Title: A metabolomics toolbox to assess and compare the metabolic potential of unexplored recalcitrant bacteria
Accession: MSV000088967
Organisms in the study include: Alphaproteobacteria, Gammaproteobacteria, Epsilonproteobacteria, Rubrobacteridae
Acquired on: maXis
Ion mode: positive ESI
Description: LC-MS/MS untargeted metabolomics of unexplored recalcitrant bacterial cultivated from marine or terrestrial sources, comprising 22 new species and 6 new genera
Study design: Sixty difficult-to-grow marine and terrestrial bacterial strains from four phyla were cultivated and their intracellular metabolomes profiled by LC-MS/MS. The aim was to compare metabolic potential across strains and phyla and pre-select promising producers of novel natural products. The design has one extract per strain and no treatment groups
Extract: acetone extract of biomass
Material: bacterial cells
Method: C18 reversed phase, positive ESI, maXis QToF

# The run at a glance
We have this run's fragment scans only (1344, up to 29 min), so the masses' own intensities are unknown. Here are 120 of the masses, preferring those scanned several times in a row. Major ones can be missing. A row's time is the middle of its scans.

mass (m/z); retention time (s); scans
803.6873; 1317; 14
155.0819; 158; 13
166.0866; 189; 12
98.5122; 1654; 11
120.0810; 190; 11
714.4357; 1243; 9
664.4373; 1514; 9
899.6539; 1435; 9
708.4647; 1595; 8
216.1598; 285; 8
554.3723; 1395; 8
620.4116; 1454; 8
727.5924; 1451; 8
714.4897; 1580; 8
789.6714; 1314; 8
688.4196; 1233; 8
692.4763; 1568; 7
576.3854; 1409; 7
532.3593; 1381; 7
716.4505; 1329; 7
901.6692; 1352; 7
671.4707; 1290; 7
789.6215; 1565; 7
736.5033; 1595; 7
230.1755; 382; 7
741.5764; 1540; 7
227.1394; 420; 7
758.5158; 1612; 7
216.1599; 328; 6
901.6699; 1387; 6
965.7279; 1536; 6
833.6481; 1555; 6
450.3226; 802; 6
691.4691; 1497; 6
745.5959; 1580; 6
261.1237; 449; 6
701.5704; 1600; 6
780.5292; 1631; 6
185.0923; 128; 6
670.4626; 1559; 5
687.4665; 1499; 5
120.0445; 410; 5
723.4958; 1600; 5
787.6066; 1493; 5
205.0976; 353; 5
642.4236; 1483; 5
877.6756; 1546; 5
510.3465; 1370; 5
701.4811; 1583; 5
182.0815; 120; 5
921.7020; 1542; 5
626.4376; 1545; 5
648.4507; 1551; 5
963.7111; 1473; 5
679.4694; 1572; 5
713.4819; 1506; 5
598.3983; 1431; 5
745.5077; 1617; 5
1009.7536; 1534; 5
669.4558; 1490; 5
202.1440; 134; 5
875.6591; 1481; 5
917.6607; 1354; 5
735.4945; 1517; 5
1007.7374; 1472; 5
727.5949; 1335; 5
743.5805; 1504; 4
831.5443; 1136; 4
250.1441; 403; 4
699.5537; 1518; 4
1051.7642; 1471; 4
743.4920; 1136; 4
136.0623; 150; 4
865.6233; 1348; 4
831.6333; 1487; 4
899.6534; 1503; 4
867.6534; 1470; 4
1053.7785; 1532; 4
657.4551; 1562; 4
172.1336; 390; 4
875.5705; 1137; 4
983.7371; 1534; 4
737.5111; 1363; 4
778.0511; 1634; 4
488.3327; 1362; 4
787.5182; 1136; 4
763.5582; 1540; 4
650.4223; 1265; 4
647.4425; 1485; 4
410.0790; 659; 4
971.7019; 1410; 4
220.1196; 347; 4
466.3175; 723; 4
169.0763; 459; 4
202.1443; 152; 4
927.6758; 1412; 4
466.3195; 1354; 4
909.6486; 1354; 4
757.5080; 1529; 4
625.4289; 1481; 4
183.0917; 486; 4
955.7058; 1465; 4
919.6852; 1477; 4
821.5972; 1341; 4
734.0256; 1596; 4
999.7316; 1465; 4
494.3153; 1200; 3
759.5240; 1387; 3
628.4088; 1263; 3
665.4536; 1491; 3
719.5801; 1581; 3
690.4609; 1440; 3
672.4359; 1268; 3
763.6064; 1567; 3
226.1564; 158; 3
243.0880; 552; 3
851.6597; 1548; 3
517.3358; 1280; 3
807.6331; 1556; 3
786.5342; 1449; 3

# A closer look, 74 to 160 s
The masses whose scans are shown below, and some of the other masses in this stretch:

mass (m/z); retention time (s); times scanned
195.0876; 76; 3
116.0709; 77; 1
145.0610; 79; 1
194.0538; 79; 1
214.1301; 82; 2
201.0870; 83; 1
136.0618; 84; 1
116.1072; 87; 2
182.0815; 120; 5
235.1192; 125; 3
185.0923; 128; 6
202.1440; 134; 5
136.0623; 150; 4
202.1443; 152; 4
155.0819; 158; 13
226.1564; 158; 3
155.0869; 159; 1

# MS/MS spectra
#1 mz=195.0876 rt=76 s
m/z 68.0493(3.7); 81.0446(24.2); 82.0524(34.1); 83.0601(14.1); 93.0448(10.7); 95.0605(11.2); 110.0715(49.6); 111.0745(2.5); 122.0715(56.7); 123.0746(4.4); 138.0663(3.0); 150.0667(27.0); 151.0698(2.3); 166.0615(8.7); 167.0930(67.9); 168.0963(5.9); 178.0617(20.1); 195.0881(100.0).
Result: Ion formula C8H11N4O2+; adduct and structure open. Likely class: Carboxylic acids and derivatives.

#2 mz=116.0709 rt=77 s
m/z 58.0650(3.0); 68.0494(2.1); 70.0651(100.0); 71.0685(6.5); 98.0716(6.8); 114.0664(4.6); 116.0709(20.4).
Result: Best structure, with high confidence: Proline, O=C(O)C1CCCN1 (C5H9NO2, [M+H]+). Likely class: Carboxylic acids and derivatives.
Ranked candidates for C5H9NO2 [M+H]+: Proline, O=C(O)C1CCCN1, p=0.92 | other, p=0.08

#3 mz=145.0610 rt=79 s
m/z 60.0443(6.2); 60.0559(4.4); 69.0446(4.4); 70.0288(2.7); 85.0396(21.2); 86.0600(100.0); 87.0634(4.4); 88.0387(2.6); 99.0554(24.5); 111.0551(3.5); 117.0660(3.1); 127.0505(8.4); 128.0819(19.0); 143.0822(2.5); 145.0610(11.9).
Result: Fragment formulas: 127.0505 C5H7N2O2+, 99.0554 C4H7N2O+, 86.0600 C4H8NO+, 85.0396 C3H5N2O+, 69.0446 C3H5N2+, 60.0443 C2H6NO+. Ion C5H9N2O3+, likely [M+H]+ of C5H8N2O3; structure open.
Ranked candidates for C5H8N2O3 [M+H]+: 2-(5-oxoimidazolidin-4-yl)acetic acid, O=C(O)CC1NCNC1=O, p=0.06 | 4-hydroxy-N-oxopyrrolidine-2-carboxamide, O=NC(=O)C1CC(O)CN1, p=0.03 | 3-(hydroxymethyl)piperazine-2,5-dione, O=C1CNC(=O)C(CO)N1, p=0.03 | other, p=0.88

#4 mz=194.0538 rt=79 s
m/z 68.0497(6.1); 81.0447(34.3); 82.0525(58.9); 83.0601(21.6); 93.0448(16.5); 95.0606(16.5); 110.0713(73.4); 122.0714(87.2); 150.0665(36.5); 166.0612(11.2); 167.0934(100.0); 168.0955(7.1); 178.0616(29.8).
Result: By mass alone: 110.0713 C5H8N3+, 95.0606 C5H7N2+, 93.0448 C5H5N2+, 83.0601 C4H7N2+, 81.0447 C4H5N2+.

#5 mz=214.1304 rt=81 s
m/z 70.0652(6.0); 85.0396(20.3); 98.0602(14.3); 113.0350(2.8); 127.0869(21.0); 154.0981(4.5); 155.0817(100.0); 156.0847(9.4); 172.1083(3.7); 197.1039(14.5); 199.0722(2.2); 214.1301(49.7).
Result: Ion C8H16N5O2+, likely [M+H]+ of C8H15N5O2; structure open. Likely class: Carboxylic acids and derivatives.
Ranked candidates for C8H15N5O2 [M+H]+: 2-[3-[(2S)-3,6-dioxopiperazin-2-yl]propyl]guanidine, NC(N)=NCCCC1NC(=O)CNC1=O, p=0.46 | other, p=0.54

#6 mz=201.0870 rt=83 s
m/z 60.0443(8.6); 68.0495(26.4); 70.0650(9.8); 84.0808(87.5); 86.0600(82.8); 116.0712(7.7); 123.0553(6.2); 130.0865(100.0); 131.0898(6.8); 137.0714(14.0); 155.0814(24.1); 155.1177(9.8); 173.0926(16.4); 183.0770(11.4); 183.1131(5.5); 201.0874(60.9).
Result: Fragments: 130.0865 C6H12NO2+, 86.0600 C4H8NO+, 84.0808 C5H10N+. Ion C8H13N2O4+, likely [M+H]+ of C8H12N2O4; structure open.
Ranked candidates: O=C1C(CO)N=C(O)C2CC(O)CN12 as [M+H]+, p=0.20 | Hydroxyprolyl-Serine, O=C(O)C(CO)NC(=O)C1CC(O)CN1 as [M+H-H2O]+, p=0.09 | O=C1C(CO)NC(=O)C2(O)CCCN12 as [M+H]+ (in silico), p=0.07 | NC1COC2CCC(C(=O)O)N2C1=O as [M+H]+, p=0.03 | other, p=0.61

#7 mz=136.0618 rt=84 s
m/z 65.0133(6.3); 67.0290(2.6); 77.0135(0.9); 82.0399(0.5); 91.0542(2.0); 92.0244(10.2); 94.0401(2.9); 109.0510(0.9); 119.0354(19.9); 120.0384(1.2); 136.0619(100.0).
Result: Ion formula C5H6N5+; adduct and structure open. Likely class: Imidazopyrimidines.

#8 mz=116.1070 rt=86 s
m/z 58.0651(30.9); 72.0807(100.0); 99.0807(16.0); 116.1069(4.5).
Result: Ion formula C6H14NO+; adduct and structure open.

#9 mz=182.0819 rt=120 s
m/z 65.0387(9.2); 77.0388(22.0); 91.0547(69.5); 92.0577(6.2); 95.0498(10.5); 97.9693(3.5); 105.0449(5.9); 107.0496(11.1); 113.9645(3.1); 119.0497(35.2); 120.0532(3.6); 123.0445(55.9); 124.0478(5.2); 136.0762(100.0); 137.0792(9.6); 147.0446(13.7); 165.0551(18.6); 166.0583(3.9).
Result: [M+H]+ of Tyrosine (C9H11NO3); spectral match. c1(CC(N)C(=O)O)ccc(O)cc1

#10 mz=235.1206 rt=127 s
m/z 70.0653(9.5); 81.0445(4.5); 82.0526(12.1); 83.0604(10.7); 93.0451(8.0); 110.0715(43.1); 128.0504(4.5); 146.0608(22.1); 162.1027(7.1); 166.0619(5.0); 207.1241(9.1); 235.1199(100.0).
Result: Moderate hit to Cyclo(his-pro), C1CC2C(=O)NC(Cc3cnc[nH]3)C(=O)N2C1; C11H14N4O2 as [M+H]+. The formula is firmer than the structure. Compound class: Carboxylic acids and derivatives.

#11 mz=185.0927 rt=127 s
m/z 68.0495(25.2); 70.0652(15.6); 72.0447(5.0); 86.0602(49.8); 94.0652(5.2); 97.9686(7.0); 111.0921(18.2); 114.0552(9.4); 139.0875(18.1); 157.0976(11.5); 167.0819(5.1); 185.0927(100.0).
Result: Ion C8H13N2O3+, likely [M+H]+ of C8H12N2O3; structure open. Likely class: Carboxylic acids and derivatives.
Ranked candidates for C8H12N2O3 [M+H]+: S,R,R-cyclo(Ala, OHPro), CC1N=C(O)C2CC(O)CN2C1=O, p=0.47 | CN1CC(=O)N2CC(O)CC2C1=O, p=0.08 | CC1NC(=O)C2C(O)CCN2C1=O (in silico), p=0.03 | other, p=0.42

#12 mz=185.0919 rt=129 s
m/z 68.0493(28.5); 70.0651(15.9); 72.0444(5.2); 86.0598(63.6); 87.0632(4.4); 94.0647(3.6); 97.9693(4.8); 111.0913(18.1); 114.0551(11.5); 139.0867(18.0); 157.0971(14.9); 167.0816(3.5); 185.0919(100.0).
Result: Assigned product ions: 139.0867 C7H11N2O+, 111.0913 C6H11N2+, 86.0598 C4H8NO+, 68.0493 C4H6N+. Ion C8H13N2O3+, likely [M+H]+ of C8H12N2O3; structure open. Likely class: Carboxylic acids and derivatives.
Ranked candidates for C8H12N2O3 [M+H]+: S,R,R-cyclo(Ala, OHPro), CC1N=C(O)C2CC(O)CN2C1=O, p=0.47 | CN1CC(=O)N2CC(O)CC2C1=O, p=0.08 | CC1NC(=O)C2C(O)CCN2C1=O (in silico), p=0.03 | other, p=0.42

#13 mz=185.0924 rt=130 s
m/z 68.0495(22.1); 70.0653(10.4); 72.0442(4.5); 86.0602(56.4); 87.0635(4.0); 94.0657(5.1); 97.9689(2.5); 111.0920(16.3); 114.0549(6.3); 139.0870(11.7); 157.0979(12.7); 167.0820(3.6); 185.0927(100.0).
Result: Ion C8H13N2O3+, likely [M+H]+ of C8H12N2O3; structure open. Likely class: Carboxylic acids and derivatives.
Ranked candidates for C8H12N2O3 [M+H]+: S,R,R-cyclo(Ala, OHPro), CC1N=C(O)C2CC(O)CN2C1=O, p=0.47 | CN1CC(=O)N2CC(O)CC2C1=O, p=0.08 | CC1NC(=O)C2C(O)CCN2C1=O (in silico), p=0.03 | other, p=0.42

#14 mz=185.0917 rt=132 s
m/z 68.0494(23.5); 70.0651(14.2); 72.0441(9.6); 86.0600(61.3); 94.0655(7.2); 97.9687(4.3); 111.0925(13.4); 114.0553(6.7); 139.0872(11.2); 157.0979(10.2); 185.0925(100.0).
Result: Fragments: 86.0600 C4H8NO+, 68.0494 C4H6N+. Ion C8H13N2O3+, likely [M+H]+ of C8H12N2O3; structure open. Likely class: Carboxylic acids and derivatives.
Ranked candidates for C8H12N2O3 [M+H]+: S,R,R-cyclo(Ala, OHPro), CC1N=C(O)C2CC(O)CN2C1=O, p=0.47 | CN1CC(=O)N2CC(O)CC2C1=O, p=0.08 | CC1NC(=O)C2C(O)CCN2C1=O (in silico), p=0.03 | other, p=0.42

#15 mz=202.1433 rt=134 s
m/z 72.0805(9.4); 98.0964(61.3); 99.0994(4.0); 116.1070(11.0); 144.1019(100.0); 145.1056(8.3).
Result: Ion C10H20NO3+, likely [M+H]+ of C10H19NO3; structure open.

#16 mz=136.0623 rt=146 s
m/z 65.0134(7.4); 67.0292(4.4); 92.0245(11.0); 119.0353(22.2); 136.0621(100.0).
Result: Ion formula C5H6N5+; adduct and structure open.

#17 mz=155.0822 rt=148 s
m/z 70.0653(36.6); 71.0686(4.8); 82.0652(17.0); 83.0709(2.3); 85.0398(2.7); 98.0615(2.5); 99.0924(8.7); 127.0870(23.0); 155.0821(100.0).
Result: Assigned product ions: 127.0870 C6H11N2O+, 99.0924 C5H11N2+, 85.0398 C3H5N2O+, 82.0652 C5H8N+, 70.0653 C4H8N+. [M+H]+ of C7H10N2O2: Cyclo-prolylglycine, O=C1NCC(=O)N2CCCC12, or an isomer much like it. Likely class: Carboxylic acids and derivatives.

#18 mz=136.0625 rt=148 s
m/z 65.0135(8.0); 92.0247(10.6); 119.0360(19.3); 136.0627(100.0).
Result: Ion formula C5H6N5+; adduct and structure open. Likely class: Imidazopyrimidines.

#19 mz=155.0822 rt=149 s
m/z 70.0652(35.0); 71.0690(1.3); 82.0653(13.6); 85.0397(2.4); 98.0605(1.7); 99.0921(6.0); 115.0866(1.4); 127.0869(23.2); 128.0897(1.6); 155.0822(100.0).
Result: [M+H]+ of C7H10N2O2: Cyclo-prolylglycine, O=C1NCC(=O)N2CCCC12, or an isomer much like it. Likely class: Carboxylic acids and derivatives.

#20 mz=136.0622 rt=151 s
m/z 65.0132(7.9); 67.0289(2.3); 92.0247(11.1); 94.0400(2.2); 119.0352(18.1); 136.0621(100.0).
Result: Putatively Adenine (C5H5N5, [M+H]+): Nc1nc[nH]c2ncnc1-2

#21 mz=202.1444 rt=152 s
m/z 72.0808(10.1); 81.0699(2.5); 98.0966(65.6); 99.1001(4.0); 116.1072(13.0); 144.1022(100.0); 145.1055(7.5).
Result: Likely CC(=O)CC(C)NC(C(=O)O)C(C)C (C10H19NO3, [M+H]+). Likely class: Carboxylic acids and derivatives.
Ranked candidates for C10H19NO3 [M+H]+: CC(=O)CC(C)NC(C(=O)O)C(C)C, p=0.72 | other, p=0.28

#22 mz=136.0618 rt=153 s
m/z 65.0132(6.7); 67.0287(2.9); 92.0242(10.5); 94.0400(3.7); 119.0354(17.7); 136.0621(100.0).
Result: The precursor loses H3N (ammonia) to 119.0354. Neutral formula C5H5N5 ([M+H]+); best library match Adenine, SMILES Nc1nc[nH]c2ncnc1-2.

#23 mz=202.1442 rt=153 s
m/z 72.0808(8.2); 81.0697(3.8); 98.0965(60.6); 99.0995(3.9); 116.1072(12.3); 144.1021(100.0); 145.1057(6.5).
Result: Likely CC(=O)CC(C)NC(C(=O)O)C(C)C (C10H19NO3, [M+H]+). Likely class: Carboxylic acids and derivatives.
Ranked candidates for C10H19NO3 [M+H]+: CC(=O)CC(C)NC(C(=O)O)C(C)C, p=0.72 | other, p=0.28

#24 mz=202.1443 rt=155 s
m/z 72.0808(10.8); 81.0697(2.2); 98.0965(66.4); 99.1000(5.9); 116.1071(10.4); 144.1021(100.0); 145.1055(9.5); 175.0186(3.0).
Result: Likely CC(=O)CC(C)NC(C(=O)O)C(C)C (C10H19NO3, [M+H]+).
Ranked candidates for C10H19NO3 [M+H]+: CC(=O)CC(C)NC(C(=O)O)C(C)C, p=0.72 | other, p=0.28

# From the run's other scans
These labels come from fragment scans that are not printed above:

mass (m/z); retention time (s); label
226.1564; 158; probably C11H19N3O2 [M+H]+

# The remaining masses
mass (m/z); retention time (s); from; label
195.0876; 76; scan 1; C8H11N4O2+
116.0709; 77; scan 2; Proline, C5H9NO2 [M+H]+
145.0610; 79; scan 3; probably C5H8N2O3 [M+H]+
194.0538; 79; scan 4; no label
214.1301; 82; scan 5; probably C8H15N5O2 [M+H]+
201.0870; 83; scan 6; probably C8H12N2O4 [M+H]+
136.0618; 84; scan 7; C5H6N5+
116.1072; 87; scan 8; C6H14NO+
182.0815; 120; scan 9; putatively Tyrosine, C9H11NO3 [M+H]+
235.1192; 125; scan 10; tentatively Cyclo(his-pro) or an isomer, C11H14N4O2 [M+H]+
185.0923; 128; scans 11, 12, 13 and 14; probably C8H12N2O3 [M+H]+
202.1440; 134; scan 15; probably C10H19NO3 [M+H]+
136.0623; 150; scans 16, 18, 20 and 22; putatively Adenine, C5H5N5 [M+H]+
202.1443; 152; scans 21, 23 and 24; likely CC(=O)CC(C)NC(C(=O)O)C(C)C, C10H19NO3 [M+H]+
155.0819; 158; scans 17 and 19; Cyclo-prolylglycine or an isomer, C7H10N2O2 [M+H]+
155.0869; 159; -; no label